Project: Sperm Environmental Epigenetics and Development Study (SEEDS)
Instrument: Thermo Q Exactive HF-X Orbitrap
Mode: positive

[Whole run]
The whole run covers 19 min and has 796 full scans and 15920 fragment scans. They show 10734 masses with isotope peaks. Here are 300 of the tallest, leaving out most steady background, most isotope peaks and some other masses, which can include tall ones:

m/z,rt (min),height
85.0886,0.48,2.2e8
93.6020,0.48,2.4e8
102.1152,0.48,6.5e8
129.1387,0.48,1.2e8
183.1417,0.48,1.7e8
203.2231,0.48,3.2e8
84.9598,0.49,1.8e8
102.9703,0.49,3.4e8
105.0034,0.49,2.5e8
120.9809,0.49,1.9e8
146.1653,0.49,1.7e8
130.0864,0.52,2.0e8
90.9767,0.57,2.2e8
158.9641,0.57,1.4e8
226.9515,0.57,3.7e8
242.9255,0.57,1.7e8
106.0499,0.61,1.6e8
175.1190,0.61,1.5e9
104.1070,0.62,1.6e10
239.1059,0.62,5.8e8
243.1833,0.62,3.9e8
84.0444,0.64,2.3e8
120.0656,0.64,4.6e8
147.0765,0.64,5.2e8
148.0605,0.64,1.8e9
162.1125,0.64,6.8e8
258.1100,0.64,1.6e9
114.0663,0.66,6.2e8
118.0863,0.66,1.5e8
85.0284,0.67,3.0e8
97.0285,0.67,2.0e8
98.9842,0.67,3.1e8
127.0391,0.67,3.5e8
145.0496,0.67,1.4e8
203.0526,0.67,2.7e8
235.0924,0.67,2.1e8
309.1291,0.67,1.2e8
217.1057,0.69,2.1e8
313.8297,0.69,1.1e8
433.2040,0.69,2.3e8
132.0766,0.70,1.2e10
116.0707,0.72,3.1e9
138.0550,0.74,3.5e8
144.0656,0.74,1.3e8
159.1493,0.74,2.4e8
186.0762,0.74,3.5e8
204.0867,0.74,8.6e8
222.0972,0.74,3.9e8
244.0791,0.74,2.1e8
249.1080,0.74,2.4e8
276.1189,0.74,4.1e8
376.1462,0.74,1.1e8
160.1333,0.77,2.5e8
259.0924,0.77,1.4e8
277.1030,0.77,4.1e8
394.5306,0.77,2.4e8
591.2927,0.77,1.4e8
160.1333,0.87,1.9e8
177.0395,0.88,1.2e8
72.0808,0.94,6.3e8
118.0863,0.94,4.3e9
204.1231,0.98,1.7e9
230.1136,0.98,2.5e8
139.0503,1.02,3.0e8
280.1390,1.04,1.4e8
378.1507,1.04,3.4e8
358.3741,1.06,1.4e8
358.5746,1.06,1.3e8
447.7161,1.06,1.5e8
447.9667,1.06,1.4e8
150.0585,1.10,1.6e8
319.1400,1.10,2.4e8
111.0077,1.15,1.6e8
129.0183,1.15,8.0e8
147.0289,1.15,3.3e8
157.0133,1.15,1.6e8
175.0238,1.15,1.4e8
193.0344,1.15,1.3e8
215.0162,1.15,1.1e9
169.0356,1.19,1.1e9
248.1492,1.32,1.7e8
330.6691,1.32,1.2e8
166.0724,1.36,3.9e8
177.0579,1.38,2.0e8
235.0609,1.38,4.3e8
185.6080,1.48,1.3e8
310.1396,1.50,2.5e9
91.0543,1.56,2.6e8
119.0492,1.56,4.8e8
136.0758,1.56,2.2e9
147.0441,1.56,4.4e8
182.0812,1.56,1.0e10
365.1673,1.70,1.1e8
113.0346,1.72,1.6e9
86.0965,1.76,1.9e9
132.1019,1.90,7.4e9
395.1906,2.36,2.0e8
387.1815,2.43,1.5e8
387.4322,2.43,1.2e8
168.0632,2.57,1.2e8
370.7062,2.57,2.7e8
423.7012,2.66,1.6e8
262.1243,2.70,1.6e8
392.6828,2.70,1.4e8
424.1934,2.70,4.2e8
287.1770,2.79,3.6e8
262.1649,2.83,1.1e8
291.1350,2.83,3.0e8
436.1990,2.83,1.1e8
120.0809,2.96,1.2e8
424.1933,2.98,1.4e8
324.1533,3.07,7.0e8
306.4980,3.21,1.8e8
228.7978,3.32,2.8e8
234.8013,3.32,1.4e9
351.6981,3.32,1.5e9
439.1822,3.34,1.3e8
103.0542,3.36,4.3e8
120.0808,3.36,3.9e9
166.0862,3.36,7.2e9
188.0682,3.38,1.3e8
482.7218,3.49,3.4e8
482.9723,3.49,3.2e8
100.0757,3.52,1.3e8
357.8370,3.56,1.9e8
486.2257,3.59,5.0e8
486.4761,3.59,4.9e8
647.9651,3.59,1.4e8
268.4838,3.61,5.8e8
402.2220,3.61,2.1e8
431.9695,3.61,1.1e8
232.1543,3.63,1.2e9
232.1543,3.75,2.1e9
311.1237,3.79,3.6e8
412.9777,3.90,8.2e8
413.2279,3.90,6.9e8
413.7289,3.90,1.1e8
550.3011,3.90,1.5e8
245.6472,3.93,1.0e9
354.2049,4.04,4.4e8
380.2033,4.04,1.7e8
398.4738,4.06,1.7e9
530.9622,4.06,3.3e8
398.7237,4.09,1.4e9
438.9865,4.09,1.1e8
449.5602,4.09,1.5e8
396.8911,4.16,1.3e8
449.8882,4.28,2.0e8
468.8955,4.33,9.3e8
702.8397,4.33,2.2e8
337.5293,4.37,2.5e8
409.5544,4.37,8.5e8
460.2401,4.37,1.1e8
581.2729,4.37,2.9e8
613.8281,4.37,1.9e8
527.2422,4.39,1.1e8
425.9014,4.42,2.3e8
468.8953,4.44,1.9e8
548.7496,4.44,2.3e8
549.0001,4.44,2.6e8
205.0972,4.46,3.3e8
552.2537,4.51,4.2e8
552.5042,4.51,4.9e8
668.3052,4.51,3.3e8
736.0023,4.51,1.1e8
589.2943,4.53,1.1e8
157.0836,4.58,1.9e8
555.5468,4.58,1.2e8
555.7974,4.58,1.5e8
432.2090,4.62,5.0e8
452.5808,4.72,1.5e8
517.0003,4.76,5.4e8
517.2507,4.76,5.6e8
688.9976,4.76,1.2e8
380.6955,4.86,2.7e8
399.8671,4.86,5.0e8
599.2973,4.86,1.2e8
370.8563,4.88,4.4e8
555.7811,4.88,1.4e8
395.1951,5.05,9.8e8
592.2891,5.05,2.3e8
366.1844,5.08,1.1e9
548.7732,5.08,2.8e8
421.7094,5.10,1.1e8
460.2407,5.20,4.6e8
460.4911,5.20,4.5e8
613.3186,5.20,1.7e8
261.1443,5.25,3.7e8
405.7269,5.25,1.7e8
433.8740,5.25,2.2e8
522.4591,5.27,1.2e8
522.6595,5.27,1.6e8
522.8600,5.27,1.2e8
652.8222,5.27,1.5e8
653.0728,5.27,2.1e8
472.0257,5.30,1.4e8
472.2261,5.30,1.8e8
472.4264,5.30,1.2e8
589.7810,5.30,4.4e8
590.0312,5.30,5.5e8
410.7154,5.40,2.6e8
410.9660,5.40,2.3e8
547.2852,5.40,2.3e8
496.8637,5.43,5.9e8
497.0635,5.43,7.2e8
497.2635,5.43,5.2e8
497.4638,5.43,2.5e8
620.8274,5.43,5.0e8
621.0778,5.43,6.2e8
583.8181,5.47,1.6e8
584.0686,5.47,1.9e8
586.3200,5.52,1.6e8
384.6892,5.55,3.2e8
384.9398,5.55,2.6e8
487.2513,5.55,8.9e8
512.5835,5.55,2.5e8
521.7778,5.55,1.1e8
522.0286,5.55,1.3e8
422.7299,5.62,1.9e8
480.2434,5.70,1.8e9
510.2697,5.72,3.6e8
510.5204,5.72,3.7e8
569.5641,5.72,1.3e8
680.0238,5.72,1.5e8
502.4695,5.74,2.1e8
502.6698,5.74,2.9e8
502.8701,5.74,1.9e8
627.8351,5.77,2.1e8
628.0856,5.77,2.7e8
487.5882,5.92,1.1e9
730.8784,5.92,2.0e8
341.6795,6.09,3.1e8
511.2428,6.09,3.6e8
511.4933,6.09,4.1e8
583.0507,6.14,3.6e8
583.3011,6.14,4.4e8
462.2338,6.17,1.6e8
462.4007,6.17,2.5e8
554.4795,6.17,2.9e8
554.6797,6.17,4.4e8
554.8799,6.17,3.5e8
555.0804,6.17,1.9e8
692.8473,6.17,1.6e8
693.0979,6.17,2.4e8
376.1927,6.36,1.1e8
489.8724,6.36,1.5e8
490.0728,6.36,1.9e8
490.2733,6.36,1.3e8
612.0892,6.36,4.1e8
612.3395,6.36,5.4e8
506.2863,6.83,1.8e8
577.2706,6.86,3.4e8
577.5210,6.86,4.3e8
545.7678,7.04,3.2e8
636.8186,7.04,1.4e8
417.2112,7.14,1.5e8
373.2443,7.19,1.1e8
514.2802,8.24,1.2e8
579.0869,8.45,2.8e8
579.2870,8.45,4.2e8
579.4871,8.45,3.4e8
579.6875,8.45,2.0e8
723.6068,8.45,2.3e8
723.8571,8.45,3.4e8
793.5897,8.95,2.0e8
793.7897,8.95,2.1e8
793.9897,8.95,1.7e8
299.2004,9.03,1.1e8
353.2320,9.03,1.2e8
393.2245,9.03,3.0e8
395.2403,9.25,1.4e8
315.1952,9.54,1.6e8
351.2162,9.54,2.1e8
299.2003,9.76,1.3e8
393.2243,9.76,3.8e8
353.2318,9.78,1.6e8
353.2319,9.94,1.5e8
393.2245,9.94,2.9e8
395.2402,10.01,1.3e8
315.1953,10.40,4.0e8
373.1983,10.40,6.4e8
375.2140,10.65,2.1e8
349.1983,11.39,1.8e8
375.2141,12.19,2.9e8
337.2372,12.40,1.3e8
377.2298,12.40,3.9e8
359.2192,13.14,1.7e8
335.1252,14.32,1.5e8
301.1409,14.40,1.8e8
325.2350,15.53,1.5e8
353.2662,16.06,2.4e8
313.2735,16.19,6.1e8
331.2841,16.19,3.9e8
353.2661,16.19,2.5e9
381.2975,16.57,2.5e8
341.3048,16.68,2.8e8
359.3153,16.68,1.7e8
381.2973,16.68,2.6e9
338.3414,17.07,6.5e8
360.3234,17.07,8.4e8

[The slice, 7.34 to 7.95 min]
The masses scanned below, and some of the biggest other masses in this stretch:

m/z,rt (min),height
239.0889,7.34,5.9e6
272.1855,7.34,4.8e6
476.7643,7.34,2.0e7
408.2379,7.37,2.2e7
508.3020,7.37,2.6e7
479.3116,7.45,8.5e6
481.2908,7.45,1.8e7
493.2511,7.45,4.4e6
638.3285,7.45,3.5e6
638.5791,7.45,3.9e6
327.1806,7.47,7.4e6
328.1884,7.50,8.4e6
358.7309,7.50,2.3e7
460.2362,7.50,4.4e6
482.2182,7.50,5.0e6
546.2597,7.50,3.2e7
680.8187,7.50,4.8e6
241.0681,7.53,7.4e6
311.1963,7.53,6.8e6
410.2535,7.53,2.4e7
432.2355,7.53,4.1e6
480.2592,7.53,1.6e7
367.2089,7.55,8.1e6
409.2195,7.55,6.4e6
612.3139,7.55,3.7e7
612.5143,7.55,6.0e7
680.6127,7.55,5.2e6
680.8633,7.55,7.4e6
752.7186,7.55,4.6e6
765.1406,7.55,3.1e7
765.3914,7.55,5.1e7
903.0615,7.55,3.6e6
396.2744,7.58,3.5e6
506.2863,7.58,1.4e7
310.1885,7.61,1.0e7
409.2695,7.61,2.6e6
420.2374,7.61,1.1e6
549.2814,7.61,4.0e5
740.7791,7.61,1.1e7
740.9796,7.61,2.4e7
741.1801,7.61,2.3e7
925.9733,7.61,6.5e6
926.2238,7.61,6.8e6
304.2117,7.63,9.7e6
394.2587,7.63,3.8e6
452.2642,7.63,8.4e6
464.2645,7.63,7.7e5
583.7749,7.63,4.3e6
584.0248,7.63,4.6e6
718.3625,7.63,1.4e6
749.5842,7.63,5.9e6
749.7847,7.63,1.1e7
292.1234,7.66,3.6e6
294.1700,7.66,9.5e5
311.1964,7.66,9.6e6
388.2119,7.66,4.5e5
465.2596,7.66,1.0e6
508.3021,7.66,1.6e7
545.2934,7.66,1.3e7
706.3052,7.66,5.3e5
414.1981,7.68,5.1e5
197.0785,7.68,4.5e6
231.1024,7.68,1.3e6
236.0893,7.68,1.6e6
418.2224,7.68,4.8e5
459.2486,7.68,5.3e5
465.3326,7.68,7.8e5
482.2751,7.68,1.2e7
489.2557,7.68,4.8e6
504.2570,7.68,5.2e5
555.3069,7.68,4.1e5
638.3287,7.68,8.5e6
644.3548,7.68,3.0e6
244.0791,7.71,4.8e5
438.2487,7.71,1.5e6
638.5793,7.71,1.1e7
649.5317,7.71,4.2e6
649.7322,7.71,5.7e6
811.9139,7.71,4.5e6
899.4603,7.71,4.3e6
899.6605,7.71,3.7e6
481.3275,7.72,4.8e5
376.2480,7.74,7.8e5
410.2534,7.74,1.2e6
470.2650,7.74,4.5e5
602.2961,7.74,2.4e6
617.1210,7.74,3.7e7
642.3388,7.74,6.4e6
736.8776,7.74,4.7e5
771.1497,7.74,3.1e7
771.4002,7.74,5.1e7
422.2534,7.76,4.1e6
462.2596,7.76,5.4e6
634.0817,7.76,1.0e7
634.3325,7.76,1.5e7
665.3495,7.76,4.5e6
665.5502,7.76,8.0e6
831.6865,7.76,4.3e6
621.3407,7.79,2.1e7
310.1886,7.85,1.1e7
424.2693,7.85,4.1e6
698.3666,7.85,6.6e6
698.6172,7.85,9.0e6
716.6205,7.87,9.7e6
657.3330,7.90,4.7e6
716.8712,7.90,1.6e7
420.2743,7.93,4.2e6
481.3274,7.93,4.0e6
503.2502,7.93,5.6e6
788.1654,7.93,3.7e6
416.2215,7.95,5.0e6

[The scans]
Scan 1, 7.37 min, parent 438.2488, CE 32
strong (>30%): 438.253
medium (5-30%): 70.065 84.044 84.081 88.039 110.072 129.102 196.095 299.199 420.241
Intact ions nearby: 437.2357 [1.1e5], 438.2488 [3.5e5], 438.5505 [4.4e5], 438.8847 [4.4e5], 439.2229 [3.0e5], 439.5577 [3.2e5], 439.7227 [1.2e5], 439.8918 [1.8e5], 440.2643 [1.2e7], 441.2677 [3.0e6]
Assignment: By mass alone: 129.102 C6H13N2O+, 110.072 C5H8N3+, 88.039 C3H6NO2+, 84.081 C5H10N+, 84.044 C4H6NO+, 70.065 C4H8N+. The spectrum may be mixed.

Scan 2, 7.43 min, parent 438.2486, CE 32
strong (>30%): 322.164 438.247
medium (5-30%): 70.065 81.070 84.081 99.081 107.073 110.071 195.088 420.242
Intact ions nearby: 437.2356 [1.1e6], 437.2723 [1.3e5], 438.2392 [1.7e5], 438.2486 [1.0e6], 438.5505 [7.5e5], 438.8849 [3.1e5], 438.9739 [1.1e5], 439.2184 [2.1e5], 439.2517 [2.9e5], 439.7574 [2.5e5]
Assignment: Ion formula probably C23H36NO7+. The spectrum may be mixed.
Fragment ions:
70.065 C4H8N+
81.070 C6H9+
84.081 C5H10N+
99.081 C6H11O+
107.073 C7H9N+•
195.088 C10H13NO3+•
322.164 C17H24NO5+ (C6H12O2 lost)
438.247 precursor

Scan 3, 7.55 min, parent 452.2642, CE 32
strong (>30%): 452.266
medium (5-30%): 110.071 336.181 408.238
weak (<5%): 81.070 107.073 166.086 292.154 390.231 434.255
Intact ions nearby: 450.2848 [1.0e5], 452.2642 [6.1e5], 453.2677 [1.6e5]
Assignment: Ion formula probably C24H38NO7+.
Fragment ions:
81.070 C6H9+
107.073 C7H9N+•
166.086 C9H12NO2+
292.154 C16H22NO4+ (C8H16O3 lost)
336.181 C18H26NO5+ (C6H12O2 lost)
408.238 C22H34NO6+ (C2H4O lost)
434.255 C24H36NO6+ (H2O lost)
452.266 precursor

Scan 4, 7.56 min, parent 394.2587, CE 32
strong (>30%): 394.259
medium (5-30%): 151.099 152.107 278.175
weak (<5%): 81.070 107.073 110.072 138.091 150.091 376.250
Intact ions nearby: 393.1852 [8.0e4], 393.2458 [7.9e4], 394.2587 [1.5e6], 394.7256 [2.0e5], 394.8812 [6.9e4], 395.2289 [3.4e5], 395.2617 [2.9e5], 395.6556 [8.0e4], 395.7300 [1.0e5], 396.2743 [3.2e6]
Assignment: The ion is C22H36NO5+.
Fragment ions:
81.070 C6H9+
107.073 C7H9N+•
138.091 C8H12NO+
150.091 C9H12NO+
151.099 C9H13NO+•
152.107 C9H14NO+
278.175 C16H24NO3+ (C6H12O2 lost)
376.250 C22H34NO4+ (H2O lost)
394.259 precursor

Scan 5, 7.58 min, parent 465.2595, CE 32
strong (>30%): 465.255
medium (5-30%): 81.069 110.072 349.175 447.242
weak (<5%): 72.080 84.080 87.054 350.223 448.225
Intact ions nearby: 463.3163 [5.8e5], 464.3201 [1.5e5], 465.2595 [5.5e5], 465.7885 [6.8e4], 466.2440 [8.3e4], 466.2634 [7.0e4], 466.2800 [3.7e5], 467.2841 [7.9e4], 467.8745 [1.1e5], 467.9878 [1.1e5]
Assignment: Unknown.

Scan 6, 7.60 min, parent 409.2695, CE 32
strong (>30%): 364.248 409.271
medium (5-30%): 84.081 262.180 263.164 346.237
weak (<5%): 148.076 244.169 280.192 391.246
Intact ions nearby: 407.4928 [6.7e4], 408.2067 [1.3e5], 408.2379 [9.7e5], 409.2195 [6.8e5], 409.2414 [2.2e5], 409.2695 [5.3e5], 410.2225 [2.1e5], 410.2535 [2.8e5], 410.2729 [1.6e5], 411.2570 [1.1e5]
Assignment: The ion is C22H37N2O5+.
Fragment ions:
84.081 C5H10N+
148.076 C9H10NO+
244.169 C16H22NO+ (C6H15NO4 lost)
262.180 C16H24NO2+ (C6H13NO3 lost)
263.164 C16H23O3+ (C6H14N2O2 lost)
280.192 C16H26NO3+ (C6H11NO2 lost)
346.237 C21H32NO3+ (CH5NO2 lost)
364.248 C21H34NO4+ (CH3NO lost)
409.271 precursor

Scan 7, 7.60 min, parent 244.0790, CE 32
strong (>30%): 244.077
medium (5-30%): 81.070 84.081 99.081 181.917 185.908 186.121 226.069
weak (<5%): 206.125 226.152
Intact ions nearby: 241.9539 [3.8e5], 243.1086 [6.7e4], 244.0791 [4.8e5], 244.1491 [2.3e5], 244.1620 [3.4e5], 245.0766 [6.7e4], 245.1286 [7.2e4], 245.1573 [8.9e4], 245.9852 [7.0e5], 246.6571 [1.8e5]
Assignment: Mass differences fit H2O to 226.069. Ranked ion formulas (unconfirmed): C14H14NOS+, score 0.86. Top candidate: [M+H]+ of C14H13NOS. Assuming C14H14NOS+: peaks explained: 226.069 C14H12NS+, 81.070 C6H9+. The spectrum may be mixed.

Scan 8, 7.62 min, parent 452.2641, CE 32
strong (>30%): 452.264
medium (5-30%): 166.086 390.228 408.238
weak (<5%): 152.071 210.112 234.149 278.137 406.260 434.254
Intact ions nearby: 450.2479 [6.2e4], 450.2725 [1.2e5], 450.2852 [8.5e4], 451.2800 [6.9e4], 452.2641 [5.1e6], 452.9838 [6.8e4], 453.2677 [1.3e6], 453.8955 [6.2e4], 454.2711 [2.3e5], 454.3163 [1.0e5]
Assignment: Ion formula probably C24H38NO7+.
Fragment ions:
152.071 C8H10NO2+
166.086 C9H12NO2+
210.112 C11H16NO3+
234.149 C14H20NO2+
390.228 C22H32NO5+ (C2H6O2 lost)
406.260 C23H36NO5+ (CH2O2 lost)
408.238 C22H34NO6+ (C2H4O lost)
434.254 C24H36NO6+ (H2O lost)
452.264 precursor

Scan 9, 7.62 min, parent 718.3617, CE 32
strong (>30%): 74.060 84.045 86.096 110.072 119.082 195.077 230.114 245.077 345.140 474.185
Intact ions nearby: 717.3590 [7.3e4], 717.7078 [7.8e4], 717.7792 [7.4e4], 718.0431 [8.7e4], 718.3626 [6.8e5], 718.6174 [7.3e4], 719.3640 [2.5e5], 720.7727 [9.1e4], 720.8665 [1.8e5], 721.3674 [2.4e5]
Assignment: Likely formula C30H51N7O13 ([M+H]+, ion C30H52N7O13+). Class: Carboxylic acids and derivatives.
Fragment ions:
74.060 C3H8NO+
84.045 C4H6NO+
86.096 C5H12N+
110.072 C5H8N3+
119.082 C4H11N2O2+
195.077 C9H11N2O3+
230.114 C9H16N3O4+
245.077 C9H13N2O6+
474.185 C18H28N5O10+

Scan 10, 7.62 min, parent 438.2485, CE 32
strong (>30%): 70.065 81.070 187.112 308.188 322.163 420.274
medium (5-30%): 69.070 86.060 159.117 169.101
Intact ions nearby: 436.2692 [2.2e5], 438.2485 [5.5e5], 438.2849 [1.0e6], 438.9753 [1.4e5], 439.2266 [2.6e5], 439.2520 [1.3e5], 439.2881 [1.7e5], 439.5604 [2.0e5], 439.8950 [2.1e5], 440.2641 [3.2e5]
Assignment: Ion formula probably C23H36NO7+. The spectrum may be mixed.
Fragment ions:
69.070 C5H9+
70.065 C4H8N+
81.070 C6H9+
86.060 C4H8NO+
159.117 C12H15+
169.101 C13H13+
187.112 C13H15O+

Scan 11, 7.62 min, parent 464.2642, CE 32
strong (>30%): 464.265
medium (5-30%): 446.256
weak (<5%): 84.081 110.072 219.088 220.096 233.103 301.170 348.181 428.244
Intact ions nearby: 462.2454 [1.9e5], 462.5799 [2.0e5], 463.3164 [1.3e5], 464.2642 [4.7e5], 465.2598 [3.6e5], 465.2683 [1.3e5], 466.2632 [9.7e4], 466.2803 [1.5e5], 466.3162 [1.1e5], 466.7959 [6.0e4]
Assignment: Ion formula probably C25H38NO7+.

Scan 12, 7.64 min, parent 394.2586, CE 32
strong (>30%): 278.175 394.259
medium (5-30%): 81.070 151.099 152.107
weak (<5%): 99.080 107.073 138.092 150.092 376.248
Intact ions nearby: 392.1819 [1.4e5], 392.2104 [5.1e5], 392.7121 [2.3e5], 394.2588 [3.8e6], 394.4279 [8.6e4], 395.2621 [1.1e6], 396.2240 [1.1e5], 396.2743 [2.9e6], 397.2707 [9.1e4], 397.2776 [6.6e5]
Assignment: The ion is C22H36NO5+.
Fragment ions:
81.070 C6H9+
99.080 C6H11O+
107.073 C7H9N+•
138.092 C8H12NO+
150.092 C9H12NO+
151.099 C9H13NO+•
152.107 C9H14NO+
278.175 C16H24NO3+ (C6H12O2 lost)
376.248 C22H34NO4+ (H2O lost)
394.259 precursor

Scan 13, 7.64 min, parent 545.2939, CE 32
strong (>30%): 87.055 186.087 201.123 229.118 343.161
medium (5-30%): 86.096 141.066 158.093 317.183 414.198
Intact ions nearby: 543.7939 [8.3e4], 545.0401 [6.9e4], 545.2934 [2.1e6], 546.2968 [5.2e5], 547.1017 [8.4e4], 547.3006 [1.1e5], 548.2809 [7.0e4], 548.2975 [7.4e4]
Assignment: Likely formula C23H40N6O9 ([M+H]+, ion C23H41N6O9+).
Fragment ions:
86.096 C5H12N+
87.055 C3H7N2O+
141.066 C6H9N2O2+
158.093 C6H12N3O2+
186.087 C7H12N3O3+
201.123 C9H17N2O3+
229.118 C10H17N2O4+
317.183 C13H25N4O5+
343.161 C14H23N4O6+
414.198 C17H28N5O7+ (C6H13NO2 lost)

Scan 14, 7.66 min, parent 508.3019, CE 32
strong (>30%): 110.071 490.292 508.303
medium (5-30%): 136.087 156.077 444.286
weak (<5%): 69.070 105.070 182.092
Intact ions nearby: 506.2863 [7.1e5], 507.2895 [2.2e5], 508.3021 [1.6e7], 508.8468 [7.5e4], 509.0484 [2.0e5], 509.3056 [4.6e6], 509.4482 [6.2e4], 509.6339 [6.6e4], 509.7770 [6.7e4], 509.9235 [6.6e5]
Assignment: Likely formula C26H41N3O7 ([M+H]+, ion C26H42N3O7+).
Fragment ions:
69.070 C5H9+
105.070 C8H9+
110.071 C5H8N3+
136.087 C7H10N3+
156.077 C6H10N3O2+
182.092 C8H12N3O2+
444.286 C25H38N3O4+ (CH2O2 + H2O lost)
490.292 C26H40N3O6+ (H2O lost)
508.303 precursor

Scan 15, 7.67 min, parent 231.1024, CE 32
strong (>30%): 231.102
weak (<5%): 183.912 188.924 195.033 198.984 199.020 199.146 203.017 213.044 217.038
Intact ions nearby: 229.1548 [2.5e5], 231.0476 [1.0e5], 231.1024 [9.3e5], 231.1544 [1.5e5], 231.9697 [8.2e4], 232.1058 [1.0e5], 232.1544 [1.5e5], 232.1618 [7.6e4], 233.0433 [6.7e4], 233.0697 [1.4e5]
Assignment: The ion is C14H15O3+. This scan alone may not settle the call.

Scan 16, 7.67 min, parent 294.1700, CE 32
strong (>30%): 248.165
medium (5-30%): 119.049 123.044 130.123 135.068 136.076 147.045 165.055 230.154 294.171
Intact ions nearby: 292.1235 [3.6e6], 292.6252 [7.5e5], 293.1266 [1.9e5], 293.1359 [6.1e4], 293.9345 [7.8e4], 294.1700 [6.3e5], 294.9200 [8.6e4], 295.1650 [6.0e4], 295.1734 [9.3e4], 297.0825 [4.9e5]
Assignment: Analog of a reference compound (CC(CO)NC(Cc1ccc(O)cc1)C(=O)O); mass difference +54.0470, +C4H6. (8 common, 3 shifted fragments) Ion C16H24NO4+, neutral C16H23NO4.
Fragment ions:
119.049 C8H7O+ (C8H17NO3 lost)
123.044 C7H7O2+ (C9H17NO2 lost)
130.123 C7H16NO+ (C9H8O3 lost)
135.068 C8H9NO+•
136.076 C8H10NO+ (C8H14O3 lost)
147.045 C9H7O2+ (C7H17NO2 lost)
165.055 C9H9O3+ (C7H15NO lost)
230.154 C15H20NO+ (CH2O2 + H2O lost)
248.165 C15H22NO2+ (CH2O2 lost)
294.171 precursor

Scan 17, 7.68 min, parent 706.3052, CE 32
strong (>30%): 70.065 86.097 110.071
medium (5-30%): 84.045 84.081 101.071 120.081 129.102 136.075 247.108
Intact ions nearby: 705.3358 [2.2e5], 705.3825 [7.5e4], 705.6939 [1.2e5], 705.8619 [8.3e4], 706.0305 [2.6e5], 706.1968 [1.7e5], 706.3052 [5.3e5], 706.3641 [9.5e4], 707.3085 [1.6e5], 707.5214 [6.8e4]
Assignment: By mass alone: 136.075 C8H10NO+, 129.102 C6H13N2O+, 120.081 C8H10N+, 110.071 C5H8N3+, 101.071 C4H9N2O+, 86.097 C5H12N+, 84.081 C5H10N+, 84.045 C4H6NO+, 70.065 C4H8N+. The spectrum may be mixed.

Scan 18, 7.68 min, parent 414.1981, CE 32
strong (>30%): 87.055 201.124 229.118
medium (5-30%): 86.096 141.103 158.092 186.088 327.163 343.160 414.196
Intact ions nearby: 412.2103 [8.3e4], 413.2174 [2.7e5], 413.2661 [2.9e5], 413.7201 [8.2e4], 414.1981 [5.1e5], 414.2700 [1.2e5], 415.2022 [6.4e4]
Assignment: The ion is C17H28N5O7+.
Fragment ions:
86.096 C5H12N+
87.055 C3H7N2O+
141.103 C7H13N2O+
158.092 C6H12N3O2+
186.088 C7H12N3O3+
201.124 C9H17N2O3+
229.118 C10H17N2O4+ (C7H11N3O3 lost)
414.196 precursor

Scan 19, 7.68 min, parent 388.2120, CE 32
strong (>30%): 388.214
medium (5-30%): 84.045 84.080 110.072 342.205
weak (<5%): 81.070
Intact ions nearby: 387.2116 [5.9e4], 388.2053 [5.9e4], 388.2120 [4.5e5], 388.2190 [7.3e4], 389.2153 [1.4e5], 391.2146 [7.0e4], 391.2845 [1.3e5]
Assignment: Ion formula probably C22H30NO5+.
Fragment ions:
81.070 C6H9+
84.045 C4H6NO+
84.080 C5H10N+
342.205 C21H28NO3+ (CH2O2 lost)
388.214 precursor

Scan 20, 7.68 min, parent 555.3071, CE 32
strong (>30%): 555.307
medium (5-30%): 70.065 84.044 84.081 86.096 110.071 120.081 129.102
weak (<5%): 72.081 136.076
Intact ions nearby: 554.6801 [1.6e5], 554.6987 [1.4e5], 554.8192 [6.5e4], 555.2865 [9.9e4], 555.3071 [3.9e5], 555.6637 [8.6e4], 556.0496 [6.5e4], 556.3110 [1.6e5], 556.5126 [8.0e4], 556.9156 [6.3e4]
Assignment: By mass alone: 136.076 C8H10NO+, 129.102 C6H13N2O+, 120.081 C8H10N+, 110.071 C5H8N3+, 86.096 C5H12N+, 84.081 C5H10N+, 84.044 C4H6NO+, 72.081 C4H10N+, 70.065 C4H8N+. The spectrum may be mixed.

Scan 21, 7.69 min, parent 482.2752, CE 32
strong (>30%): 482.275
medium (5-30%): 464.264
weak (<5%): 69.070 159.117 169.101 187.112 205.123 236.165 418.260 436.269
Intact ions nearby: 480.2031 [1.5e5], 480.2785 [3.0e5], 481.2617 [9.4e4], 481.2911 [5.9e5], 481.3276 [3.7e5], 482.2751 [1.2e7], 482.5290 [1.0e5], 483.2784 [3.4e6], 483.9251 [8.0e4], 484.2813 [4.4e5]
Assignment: Likely formula C25H39NO8 ([M+H]+, ion C25H40NO8+).
Fragment ions:
69.070 C5H9+
159.117 C12H15+
169.101 C13H13+
187.112 C13H15O+
205.123 C13H17O2+
236.165 C14H22NO2+
418.260 C24H36NO5+ (CH2O2 + H2O lost)
436.269 C24H38NO6+ (CH2O2 lost)
464.264 C25H38NO7+ (H2O lost)
482.275 precursor

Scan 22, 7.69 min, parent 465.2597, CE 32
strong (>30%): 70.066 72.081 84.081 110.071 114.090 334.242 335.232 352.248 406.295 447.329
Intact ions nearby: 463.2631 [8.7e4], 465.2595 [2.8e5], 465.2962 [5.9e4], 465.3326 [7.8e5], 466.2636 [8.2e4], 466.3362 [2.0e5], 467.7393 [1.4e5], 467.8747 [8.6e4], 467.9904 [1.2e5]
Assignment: By mass alone: 110.071 C5H8N3+, 84.081 C5H10N+, 72.081 C4H10N+, 70.066 C4H8N+. The spectrum may be mixed.

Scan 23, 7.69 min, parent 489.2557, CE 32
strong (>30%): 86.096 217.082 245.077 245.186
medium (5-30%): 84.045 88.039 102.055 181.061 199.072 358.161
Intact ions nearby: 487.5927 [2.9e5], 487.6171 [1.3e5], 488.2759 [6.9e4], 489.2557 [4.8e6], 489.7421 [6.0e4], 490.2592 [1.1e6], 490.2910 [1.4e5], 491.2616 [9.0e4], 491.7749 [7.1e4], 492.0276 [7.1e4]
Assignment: Likely formula C21H36N4O9 ([M+H]+, ion C21H37N4O9+). Class: Polypeptides.
Fragment ions:
84.045 C4H6NO+
86.096 C5H12N+
88.039 C3H6NO2+
102.055 C4H8NO2+
181.061 C8H9N2O3+
199.072 C8H11N2O4+
217.082 C8H13N2O5+
245.077 C9H13N2O6+
245.186 C12H25N2O3+
358.161 C15H24N3O7+ (C6H13NO2 lost)

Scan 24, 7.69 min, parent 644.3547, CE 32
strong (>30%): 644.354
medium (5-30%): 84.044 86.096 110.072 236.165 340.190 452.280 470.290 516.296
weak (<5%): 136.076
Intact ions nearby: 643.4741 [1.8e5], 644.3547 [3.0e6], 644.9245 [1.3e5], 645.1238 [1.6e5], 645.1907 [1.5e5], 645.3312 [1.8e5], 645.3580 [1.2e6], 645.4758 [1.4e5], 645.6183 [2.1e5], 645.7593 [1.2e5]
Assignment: Likely formula C34H49N3O9 ([M+H]+, ion C34H50N3O9+).
Fragment ions:
84.044 C4H6NO+
86.096 C5H12N+
110.072 C5H8N3+
136.076 C8H10NO+
236.165 C14H22NO2+
340.190 C21H26NO3+
452.280 C28H38NO4+ (C6H12N2O5 lost)
470.290 C28H40NO5+ (C6H10N2O4 lost)
516.296 C29H42NO7+ (C5H8N2O2 lost)
644.354 precursor

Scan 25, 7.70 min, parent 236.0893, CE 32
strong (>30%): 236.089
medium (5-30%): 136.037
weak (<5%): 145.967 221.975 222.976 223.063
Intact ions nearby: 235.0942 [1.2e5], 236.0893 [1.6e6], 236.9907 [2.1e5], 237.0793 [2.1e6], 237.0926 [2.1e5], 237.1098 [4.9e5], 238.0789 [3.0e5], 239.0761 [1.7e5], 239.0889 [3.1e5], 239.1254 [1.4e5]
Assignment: Ion formula probably C10H15NNaO4+.
Fragment ions:
136.037 C5H7NNaO2+ (C5H8O2 lost)
236.089 precursor

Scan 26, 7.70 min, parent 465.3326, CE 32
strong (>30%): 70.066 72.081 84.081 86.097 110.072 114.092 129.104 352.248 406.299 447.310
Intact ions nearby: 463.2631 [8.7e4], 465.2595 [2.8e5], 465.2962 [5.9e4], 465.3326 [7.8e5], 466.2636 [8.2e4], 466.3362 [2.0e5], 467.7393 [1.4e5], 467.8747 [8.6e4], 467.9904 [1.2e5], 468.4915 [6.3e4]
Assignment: By mass alone: 114.092 C6H12NO+, 86.097 C5H12N+, 84.081 C5H10N+, 72.081 C4H10N+, 70.066 C4H8N+.

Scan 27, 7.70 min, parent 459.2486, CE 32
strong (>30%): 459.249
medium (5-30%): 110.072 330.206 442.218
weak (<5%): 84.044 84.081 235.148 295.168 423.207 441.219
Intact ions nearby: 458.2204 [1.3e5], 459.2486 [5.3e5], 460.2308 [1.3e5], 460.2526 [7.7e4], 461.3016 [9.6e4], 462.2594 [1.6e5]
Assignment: Mass differences fit C5H7NO3 to 330.206. By mass alone: 84.081 C5H10N+, 84.044 C4H6NO+.

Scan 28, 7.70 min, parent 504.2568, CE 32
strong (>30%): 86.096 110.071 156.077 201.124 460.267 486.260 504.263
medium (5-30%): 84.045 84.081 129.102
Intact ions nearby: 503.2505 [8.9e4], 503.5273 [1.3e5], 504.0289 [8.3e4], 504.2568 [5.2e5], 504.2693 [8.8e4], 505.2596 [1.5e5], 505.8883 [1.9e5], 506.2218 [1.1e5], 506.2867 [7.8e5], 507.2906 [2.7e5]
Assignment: Comes out with scan 21, and the two masses fit one molecule, C25H39NO8, as [M+H]+ there and [M+Na]+ here. From this scan alone: Mass differences fit CO2 to 460.267. By mass alone: 156.077 C6H10N3O2+, 129.102 C6H13N2O+, 110.071 C5H8N3+, 86.096 C5H12N+, 84.081 C5H10N+, 84.045 C4H6NO+.

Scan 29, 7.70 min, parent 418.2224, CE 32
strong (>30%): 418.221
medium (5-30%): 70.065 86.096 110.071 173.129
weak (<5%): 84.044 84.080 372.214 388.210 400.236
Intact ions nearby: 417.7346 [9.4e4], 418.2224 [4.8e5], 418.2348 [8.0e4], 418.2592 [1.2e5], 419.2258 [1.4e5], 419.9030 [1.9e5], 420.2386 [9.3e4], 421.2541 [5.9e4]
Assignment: By mass alone: 173.129 C8H17N2O2+, 84.080 C5H10N+, 84.044 C4H6NO+, 70.065 C4H8N+.

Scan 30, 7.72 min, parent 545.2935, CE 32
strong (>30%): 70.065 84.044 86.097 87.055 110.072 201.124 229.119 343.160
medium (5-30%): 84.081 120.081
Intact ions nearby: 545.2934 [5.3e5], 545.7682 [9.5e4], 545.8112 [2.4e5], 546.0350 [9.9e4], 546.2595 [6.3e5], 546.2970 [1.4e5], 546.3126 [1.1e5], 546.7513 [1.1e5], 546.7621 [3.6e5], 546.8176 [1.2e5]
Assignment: Likely formula C23H40N6O9 ([M+H]+, ion C23H41N6O9+). This scan alone may not settle the call. The spectrum may be mixed.
Fragment ions:
70.065 C4H8N+
84.044 C4H6NO+
84.081 C5H10N+
86.097 C5H12N+
87.055 C3H7N2O+
110.072 C5H8N3+
120.081 C8H10N+
201.124 C9H17N2O3+

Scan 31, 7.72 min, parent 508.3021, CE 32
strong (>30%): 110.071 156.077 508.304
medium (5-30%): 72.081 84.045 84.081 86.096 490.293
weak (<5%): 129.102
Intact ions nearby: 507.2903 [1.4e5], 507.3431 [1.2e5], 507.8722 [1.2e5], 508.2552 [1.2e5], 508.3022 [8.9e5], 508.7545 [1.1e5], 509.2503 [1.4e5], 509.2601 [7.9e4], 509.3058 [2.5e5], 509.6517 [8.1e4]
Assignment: Ion formula probably C26H42N3O7+.
Fragment ions:
72.081 C4H10N+
84.045 C4H6NO+
84.081 C5H10N+
86.096 C5H12N+
110.071 C5H8N3+
129.102 C6H13N2O+
156.077 C6H10N3O2+
490.293 C26H40N3O6+ (H2O lost)
508.304 precursor

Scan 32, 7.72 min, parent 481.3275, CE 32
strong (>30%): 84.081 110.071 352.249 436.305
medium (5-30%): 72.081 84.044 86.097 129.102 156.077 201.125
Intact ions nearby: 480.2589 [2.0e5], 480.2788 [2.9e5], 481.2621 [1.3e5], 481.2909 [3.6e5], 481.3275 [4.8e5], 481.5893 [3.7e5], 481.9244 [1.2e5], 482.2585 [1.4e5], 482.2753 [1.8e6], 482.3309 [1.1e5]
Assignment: The ion is C26H45N2O6+. This scan alone may not settle the call. The spectrum may be mixed.
Fragment ions:
72.081 C4H10N+
84.044 C4H6NO+
84.081 C5H10N+
86.097 C5H12N+
129.102 C6H13N2O+
201.125 C9H17N2O3+
352.249 C20H34NO4+ (C6H11NO2 lost)
436.305 C25H42NO5+ (CH3NO lost)

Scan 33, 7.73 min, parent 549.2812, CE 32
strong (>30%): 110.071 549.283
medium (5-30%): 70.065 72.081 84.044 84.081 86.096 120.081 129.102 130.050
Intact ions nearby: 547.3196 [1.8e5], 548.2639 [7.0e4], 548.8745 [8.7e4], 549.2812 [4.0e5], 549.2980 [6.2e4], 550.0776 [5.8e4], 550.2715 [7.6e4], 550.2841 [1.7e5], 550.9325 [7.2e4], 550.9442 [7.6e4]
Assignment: By mass alone: 130.050 C5H8NO3+, 129.102 C6H13N2O+, 120.081 C8H10N+, 110.071 C5H8N3+, 86.096 C5H12N+, 84.081 C5H10N+, 84.044 C4H6NO+, 72.081 C4H10N+, 70.065 C4H8N+.

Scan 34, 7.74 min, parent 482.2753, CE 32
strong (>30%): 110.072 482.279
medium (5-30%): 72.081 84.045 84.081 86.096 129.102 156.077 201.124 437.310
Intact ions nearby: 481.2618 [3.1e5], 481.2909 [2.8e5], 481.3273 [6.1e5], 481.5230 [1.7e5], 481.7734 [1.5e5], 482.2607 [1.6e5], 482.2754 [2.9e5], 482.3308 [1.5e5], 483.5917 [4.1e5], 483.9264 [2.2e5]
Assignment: By mass alone: 156.077 C6H10N3O2+, 129.102 C6H13N2O+, 110.072 C5H8N3+, 86.096 C5H12N+, 84.081 C5H10N+, 84.045 C4H6NO+, 72.081 C4H10N+. The spectrum may be mixed.

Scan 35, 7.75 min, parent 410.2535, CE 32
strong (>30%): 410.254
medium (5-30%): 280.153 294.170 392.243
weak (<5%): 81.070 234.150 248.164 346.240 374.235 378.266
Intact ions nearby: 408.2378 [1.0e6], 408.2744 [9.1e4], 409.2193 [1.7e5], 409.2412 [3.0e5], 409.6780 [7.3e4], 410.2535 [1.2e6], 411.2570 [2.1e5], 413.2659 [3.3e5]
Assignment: Likely formula C22H35NO6 ([M+H]+, ion C22H36NO6+).
Fragment ions:
81.070 C6H9+
234.150 C14H20NO2+ (C8H16O4 lost)
294.170 C16H24NO4+ (C6H12O2 lost)
392.243 C22H34NO5+ (H2O lost)
410.254 precursor

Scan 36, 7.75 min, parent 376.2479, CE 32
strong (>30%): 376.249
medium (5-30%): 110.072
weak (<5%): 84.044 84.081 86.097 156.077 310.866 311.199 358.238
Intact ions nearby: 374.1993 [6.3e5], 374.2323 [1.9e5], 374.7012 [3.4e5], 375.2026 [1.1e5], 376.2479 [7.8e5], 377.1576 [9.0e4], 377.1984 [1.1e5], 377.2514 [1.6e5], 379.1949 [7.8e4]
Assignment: Ion formula probably C22H34NO4+. This ion alone may not settle the call.

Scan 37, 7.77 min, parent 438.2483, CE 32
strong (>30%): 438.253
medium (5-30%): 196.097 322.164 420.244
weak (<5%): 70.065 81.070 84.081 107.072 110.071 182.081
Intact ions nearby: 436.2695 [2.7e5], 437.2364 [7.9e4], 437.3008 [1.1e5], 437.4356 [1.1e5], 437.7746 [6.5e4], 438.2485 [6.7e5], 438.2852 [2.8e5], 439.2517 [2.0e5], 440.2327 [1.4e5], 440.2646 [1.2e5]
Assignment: By mass alone: 110.071 C5H8N3+, 84.081 C5H10N+, 81.070 C6H9+, 70.065 C4H8N+.

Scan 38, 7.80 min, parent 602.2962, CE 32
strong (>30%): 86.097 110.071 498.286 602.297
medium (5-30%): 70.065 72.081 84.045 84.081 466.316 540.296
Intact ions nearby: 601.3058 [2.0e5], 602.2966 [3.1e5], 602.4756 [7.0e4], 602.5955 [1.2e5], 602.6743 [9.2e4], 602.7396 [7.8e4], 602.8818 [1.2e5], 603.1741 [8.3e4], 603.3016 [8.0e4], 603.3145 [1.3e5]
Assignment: By mass alone: 110.071 C5H8N3+, 86.097 C5H12N+, 84.081 C5H10N+, 84.045 C4H6NO+, 72.081 C4H10N+, 70.065 C4H8N+. The spectrum may be mixed.

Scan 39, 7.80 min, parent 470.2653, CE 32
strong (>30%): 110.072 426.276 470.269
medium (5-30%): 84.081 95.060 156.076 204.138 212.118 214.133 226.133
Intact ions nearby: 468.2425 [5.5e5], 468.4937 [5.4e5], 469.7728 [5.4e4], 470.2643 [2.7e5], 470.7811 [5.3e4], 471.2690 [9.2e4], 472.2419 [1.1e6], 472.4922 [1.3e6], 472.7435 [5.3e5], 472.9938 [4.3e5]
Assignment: Mass differences fit CO2 to 426.276. By mass alone: 110.072 C5H8N3+, 95.060 C5H7N2+, 84.081 C5H10N+.

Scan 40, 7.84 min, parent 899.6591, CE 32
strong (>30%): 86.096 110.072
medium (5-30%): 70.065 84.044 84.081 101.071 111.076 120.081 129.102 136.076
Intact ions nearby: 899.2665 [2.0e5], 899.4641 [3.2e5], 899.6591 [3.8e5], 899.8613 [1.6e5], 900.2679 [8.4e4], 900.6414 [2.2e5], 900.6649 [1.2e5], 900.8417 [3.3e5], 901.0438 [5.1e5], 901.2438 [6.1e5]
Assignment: By mass alone: 136.076 C8H10NO+, 129.102 C6H13N2O+, 120.081 C8H10N+, 110.072 C5H8N3+, 101.071 C4H9N2O+, 86.096 C5H12N+, 84.081 C5H10N+, 84.044 C4H6NO+, 70.065 C4H8N+. The spectrum may be mixed.

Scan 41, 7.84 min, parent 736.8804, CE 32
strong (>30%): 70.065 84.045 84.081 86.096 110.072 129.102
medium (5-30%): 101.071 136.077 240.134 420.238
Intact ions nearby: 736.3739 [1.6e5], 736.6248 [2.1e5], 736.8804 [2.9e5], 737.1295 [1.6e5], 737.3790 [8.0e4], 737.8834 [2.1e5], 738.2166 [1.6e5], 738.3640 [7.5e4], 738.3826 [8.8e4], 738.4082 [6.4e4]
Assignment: By mass alone: 129.102 C6H13N2O+, 110.072 C5H8N3+, 101.071 C4H9N2O+, 86.096 C5H12N+, 84.081 C5H10N+, 84.045 C4H6NO+, 70.065 C4H8N+. The spectrum may be mixed.

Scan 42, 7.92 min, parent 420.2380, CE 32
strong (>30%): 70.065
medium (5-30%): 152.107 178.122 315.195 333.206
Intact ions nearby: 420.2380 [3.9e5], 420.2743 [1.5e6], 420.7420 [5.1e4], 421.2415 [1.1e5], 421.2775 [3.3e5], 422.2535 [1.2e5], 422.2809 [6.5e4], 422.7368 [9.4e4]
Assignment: Ion formula probably C23H34NO6+. The spectrum may be mixed.
Fragment ions:
70.065 C4H8N+
152.107 C9H14NO+
178.122 C11H16NO+
315.195 C20H27O3+ (C3H7NO3 lost)
333.206 C20H29O4+ (C3H5NO2 lost)

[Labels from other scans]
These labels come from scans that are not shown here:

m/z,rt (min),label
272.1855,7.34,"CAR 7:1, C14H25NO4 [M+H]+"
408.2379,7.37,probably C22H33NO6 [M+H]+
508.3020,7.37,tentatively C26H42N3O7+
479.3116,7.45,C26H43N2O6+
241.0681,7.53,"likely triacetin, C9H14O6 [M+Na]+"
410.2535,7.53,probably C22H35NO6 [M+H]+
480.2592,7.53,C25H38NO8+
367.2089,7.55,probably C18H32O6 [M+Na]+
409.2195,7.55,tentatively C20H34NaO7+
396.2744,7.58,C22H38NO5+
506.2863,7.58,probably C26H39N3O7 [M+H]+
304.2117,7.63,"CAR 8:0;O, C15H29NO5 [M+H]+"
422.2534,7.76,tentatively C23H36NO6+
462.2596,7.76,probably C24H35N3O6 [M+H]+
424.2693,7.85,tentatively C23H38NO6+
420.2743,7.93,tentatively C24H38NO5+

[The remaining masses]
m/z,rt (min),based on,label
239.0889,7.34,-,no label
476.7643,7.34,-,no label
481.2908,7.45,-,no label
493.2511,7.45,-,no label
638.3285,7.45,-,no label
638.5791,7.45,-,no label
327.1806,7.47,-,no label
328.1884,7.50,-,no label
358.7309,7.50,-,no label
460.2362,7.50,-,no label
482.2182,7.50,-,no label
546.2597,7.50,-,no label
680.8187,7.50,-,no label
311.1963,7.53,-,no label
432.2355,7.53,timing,probably [M+Na]+ of the molecule that gives 410.2535 (C22H35NO6)
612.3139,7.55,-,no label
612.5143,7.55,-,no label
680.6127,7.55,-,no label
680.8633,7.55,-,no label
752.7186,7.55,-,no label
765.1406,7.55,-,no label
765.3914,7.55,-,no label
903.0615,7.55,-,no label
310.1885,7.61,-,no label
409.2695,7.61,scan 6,C22H37N2O5+
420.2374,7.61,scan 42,tentatively C23H34NO6+ (the spectrum may be mixed)
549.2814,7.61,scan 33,no label
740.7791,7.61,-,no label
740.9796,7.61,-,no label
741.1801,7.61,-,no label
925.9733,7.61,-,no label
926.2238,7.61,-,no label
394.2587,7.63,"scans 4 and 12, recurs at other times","C22H36NO5+ (perhaps background, or a peak's tail)"
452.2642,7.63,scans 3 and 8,tentatively C24H38NO7+
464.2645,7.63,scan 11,tentatively C25H38NO7+
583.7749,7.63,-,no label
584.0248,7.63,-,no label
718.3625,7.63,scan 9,probably C30H51N7O13 [M+H]+
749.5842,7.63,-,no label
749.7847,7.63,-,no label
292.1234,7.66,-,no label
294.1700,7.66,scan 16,C16H24NO4+
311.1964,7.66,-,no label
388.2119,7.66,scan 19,tentatively C22H30NO5+
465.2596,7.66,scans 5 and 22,no label
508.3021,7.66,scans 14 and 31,probably C26H41N3O7 [M+H]+
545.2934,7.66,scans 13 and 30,probably C23H40N6O9 [M+H]+
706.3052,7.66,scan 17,no label
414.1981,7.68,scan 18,C17H28N5O7+
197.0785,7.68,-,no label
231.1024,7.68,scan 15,probably C14H15O3+
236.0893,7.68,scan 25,tentatively C10H15NNaO4+
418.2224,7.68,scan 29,no label
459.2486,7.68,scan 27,no label
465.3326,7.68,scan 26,no label
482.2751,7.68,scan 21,probably C25H39NO8 [M+H]+
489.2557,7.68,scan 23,probably C21H36N4O9 [M+H]+
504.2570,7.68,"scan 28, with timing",probably [M+Na]+ of the molecule that gives 482.2751 (C25H39NO8)
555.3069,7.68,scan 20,no label
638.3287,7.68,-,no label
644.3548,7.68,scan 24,probably C34H49N3O9 [M+H]+
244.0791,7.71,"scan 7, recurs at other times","no label (perhaps background, or a peak's tail)"
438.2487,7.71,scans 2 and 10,tentatively C23H36NO7+ (the spectrum may be mixed)
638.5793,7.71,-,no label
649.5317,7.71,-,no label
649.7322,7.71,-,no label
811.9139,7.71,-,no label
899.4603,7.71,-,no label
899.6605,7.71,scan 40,no label
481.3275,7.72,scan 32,probably C26H45N2O6+ (the spectrum may be mixed)
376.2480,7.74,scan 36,tentatively C22H34NO4+
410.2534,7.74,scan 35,probably C22H35NO6 [M+H]+
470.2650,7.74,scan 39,no label
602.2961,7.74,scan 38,no label
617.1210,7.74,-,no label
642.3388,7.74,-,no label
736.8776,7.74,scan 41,no label
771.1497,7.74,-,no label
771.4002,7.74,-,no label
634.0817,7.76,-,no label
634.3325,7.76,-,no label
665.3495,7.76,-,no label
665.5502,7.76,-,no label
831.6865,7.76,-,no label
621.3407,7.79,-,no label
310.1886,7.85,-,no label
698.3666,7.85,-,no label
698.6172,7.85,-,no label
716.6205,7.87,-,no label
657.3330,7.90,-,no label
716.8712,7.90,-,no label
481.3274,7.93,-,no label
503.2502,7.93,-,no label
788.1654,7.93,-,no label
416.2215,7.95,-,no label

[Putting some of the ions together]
- At 7.53 min, 2 masses probably come from one molecule, C22H35NO6: 410.2535 [M+H]+ and 432.2355 [M+Na]+.
- At 7.68 min, 2 masses probably come from one molecule, C25H39NO8: 482.2751 [M+H]+ and 504.2570 [M+Na]+.